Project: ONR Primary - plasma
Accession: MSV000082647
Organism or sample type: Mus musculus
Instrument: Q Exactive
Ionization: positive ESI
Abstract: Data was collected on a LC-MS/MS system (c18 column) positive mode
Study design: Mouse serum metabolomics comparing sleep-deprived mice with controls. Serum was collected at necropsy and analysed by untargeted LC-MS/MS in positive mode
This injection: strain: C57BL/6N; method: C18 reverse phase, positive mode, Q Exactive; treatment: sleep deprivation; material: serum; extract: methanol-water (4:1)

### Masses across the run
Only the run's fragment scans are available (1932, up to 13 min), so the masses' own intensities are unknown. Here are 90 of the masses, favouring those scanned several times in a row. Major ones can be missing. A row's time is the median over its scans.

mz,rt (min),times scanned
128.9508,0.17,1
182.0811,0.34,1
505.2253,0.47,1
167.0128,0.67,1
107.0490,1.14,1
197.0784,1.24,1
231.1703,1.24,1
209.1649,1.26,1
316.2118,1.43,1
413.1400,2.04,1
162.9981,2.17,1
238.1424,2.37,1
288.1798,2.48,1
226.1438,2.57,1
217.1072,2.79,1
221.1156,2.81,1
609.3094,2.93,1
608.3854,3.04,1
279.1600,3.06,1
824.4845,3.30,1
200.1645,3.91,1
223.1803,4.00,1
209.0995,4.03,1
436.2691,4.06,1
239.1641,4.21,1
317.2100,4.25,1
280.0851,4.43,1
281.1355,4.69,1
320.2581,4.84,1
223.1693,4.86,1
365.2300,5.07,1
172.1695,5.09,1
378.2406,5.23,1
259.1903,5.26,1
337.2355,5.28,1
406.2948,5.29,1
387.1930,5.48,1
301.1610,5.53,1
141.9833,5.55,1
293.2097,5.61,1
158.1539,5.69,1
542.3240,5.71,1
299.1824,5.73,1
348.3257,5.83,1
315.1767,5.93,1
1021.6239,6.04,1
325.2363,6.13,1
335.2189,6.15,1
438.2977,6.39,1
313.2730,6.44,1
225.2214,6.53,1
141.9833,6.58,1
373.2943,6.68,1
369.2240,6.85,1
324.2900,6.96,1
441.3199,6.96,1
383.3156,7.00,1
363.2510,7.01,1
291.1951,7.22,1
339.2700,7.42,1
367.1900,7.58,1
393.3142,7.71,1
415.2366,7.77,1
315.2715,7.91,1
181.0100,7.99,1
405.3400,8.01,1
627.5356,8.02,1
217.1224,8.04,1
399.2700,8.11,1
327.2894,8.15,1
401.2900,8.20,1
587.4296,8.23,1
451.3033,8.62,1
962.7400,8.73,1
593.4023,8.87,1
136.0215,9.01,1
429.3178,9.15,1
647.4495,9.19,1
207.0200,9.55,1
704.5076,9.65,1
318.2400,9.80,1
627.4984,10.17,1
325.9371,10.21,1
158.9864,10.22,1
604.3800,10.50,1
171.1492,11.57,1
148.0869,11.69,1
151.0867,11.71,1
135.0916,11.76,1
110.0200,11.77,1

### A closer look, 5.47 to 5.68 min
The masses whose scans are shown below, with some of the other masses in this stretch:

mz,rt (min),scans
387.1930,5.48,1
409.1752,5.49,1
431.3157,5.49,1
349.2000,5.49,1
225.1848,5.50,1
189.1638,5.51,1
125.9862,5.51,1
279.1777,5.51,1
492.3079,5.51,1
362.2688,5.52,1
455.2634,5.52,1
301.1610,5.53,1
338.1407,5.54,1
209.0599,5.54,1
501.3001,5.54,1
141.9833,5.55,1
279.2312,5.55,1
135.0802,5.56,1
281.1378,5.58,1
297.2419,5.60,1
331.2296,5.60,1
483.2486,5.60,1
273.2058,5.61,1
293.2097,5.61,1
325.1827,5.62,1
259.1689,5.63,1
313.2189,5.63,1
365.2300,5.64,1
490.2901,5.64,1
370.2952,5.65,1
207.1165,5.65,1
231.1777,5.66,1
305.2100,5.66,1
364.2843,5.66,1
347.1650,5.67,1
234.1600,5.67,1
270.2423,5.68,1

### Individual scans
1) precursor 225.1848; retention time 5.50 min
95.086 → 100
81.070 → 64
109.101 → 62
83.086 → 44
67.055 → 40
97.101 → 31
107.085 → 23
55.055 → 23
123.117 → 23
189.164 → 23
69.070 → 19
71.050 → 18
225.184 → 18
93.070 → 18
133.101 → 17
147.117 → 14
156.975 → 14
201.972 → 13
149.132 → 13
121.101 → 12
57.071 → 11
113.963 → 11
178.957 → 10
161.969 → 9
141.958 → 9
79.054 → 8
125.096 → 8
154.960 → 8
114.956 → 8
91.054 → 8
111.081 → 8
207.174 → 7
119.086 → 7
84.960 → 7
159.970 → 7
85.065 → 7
Ion formula C14H25O2+; adduct and structure open. Estimated probability 1.00.

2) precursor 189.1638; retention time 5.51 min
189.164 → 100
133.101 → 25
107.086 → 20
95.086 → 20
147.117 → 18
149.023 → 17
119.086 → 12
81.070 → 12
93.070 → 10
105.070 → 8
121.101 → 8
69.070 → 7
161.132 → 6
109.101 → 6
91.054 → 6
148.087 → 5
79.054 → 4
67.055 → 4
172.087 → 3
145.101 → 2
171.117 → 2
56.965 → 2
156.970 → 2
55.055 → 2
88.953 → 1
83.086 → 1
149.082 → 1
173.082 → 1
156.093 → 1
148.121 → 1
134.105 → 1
Ion formula C14H21+; adduct and structure open. Estimated probability 1.00.

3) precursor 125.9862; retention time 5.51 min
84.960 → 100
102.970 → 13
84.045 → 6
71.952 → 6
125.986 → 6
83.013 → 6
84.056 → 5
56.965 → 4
Reads as calcium adduct ion (CaC3H4NO2+). Estimated probability 0.65.

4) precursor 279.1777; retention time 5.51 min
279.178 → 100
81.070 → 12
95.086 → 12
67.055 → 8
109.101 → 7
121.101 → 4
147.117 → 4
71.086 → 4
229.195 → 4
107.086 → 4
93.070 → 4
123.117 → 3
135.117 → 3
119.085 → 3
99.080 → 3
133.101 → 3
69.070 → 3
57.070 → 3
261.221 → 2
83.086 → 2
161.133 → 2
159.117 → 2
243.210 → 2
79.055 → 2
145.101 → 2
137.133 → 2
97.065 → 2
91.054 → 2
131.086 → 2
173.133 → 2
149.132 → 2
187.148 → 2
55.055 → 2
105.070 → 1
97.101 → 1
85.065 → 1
By mass alone: 121.101 C9H13+, 109.101 C8H13+, 95.086 C7H11+, 81.070 C6H9+, 67.055 C5H7+. Formula candidates: C17H27OS+ 0.32.

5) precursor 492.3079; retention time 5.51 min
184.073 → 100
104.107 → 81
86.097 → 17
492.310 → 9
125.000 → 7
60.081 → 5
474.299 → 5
Fragments are those of a lysophosphatidylcholine. Mass fits LPC 16:2, C24H46NO7P, as [M+H]+.

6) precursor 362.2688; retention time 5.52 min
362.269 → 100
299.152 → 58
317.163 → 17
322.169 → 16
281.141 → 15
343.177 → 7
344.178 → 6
Ion formula C22H36NO3+; adduct and structure open. A better scan would help confirm this. Some main peaks are unassigned, so the spectrum may be mixed.

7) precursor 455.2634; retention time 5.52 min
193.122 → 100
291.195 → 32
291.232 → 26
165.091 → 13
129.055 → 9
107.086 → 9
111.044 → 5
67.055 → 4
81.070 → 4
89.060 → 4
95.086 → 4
By mass alone: 129.055 C6H9O3+, 111.044 C6H7O2+, 107.086 C8H11+. Formula candidates: C24H39O8+ 0.84.

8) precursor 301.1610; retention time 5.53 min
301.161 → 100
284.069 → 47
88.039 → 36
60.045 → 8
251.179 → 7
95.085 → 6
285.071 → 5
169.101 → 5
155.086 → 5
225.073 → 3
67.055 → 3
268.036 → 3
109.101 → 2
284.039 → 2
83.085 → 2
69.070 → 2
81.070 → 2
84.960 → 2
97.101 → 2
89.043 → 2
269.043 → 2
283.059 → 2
By mass alone: 169.101 C13H13+, 155.086 C12H11+, 95.085 C7H11+, 88.039 C3H6NO2+, 60.045 C2H6NO+.

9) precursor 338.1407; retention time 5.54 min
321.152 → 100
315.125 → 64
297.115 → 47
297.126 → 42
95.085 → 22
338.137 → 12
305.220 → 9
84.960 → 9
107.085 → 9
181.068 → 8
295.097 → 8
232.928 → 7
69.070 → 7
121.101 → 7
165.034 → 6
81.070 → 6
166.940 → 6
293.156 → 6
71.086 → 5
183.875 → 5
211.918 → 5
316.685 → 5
By mass alone: 121.101 C9H13+, 107.085 C8H11+, 95.085 C7H11+, 81.070 C6H9+, 69.070 C5H9+.

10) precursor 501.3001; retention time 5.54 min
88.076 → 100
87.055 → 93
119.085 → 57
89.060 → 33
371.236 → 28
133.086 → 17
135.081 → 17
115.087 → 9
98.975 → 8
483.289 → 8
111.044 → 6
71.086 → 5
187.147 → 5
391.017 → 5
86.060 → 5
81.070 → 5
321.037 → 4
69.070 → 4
By mass alone: 133.086 C6H13O3+, 119.085 C9H11+, 89.060 C4H9O2+, 88.076 C4H10NO+, 87.055 C3H7N2O+. Formula candidates: C25H45N2O6S+ 0.12.

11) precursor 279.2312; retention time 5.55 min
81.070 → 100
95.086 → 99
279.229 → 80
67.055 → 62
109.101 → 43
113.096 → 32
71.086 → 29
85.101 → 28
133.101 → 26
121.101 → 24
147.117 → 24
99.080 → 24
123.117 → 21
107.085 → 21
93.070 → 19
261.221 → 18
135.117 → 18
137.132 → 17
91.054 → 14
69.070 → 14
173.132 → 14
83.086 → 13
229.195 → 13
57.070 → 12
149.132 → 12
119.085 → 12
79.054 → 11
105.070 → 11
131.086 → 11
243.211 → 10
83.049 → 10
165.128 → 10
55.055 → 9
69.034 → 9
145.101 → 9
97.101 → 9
Ion formula C18H31O2+; adduct and structure open. Estimated probability 1.00. Likely class: Fatty Acyls.

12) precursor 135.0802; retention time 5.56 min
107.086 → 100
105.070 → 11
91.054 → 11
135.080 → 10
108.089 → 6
Ion formula C9H11O+; adduct and structure open. Estimated probability 1.00. Likely class: Benzene and substituted derivatives.

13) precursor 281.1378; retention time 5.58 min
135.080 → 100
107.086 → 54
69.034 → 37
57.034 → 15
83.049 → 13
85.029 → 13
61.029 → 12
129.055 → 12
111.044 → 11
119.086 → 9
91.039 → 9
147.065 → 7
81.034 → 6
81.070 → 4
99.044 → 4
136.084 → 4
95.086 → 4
Ion formula C15H21O5+; adduct and structure open. Estimated probability 1.00.
Structure candidates for C15H22O6 [M+H-H2O]+, most likely first:
  Cc1ccc(C2OC(CO)C(O)C(C(O)CO)O2)cc1C: 0.27
  Cc1ccc(C2OCC(O)C(C(O)C(O)CO)O2)cc1C: 0.09
  Cc1ccc(C2OCC(O)C(C(O)C(O)CO)O2)c(C)c1: 0.07
  not listed: 0.57

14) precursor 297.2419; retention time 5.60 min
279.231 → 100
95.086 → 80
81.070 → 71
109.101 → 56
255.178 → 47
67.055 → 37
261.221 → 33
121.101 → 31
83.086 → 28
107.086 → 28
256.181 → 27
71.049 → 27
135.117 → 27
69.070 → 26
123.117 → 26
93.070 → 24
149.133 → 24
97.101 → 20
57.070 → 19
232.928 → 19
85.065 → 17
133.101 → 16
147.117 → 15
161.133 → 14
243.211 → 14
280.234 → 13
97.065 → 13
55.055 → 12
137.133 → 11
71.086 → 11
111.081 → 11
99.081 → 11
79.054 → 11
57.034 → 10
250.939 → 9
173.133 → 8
Ion formula C18H33O3+; adduct and structure open. Estimated probability 1.00.

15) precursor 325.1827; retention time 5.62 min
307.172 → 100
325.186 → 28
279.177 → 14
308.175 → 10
Mass differences fit H2O to 307.172, CH2O2 to 279.177. Formula candidates: C18H29O3S+ 0.47.

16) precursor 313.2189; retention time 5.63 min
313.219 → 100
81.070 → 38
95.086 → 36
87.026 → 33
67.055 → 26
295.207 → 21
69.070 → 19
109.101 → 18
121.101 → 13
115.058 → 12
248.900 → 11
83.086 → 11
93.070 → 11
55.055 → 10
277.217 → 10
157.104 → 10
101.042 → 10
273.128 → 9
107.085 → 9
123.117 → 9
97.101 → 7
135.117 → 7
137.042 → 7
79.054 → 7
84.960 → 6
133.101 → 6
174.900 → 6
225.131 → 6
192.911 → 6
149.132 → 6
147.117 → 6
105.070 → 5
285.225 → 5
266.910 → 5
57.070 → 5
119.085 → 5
Precursor ion composition C18H33O2S+; no structure assigned.

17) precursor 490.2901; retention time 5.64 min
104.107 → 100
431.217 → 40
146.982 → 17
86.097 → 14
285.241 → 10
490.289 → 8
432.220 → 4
[M+Na]+ of LPC 14:0, C22H46NO7P; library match, given at the level the spectrum supports. Belongs to lysophosphatidylcholine.

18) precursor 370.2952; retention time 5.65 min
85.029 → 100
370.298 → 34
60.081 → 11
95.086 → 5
acylcarnitine; CAR 14:1; C21H39NO4; [M+H]+.

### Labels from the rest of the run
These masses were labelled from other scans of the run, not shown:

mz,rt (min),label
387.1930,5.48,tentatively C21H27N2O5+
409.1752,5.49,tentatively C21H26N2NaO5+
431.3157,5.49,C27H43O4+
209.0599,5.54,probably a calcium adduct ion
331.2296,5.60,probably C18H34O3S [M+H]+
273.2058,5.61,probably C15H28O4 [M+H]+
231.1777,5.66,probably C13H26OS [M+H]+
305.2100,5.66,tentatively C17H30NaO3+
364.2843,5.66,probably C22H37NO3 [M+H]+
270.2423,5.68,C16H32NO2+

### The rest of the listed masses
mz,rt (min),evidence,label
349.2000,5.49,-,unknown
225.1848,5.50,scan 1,C14H25O2+
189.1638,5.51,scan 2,C14H21+
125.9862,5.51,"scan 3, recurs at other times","probably a calcium adduct ion (perhaps background, or a peak's tail)"
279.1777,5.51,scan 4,unknown
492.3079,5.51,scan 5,"LPC 16:2, C24H46NO7P [M+H]+"
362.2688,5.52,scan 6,probably C22H36NO3+ (the spectrum may be mixed)
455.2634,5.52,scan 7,unknown
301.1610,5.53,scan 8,unknown
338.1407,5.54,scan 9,unknown
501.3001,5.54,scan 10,unknown
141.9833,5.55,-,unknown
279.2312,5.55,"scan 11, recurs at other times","C18H31O2+ (perhaps background, or a peak's tail)"
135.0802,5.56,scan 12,C9H11O+
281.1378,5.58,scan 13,C15H21O5+
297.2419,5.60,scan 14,C18H33O3+
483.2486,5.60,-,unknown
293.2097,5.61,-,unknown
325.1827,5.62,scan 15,unknown
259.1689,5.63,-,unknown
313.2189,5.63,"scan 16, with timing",probably [M+H-H2O]+ of the molecule that gives 331.2296 (C18H34O3S)
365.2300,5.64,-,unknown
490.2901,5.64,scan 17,"putatively LPC 14:0, C22H46NO7P [M+Na]+"
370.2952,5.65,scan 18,"CAR 14:1, C21H39NO4 [M+H]+"
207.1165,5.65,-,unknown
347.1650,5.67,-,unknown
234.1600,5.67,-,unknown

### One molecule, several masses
- At 5.60 min, 2 masses probably come from one molecule, C18H34O3S: 331.2296 [M+H]+ and 313.2189 [M+H-H2O]+.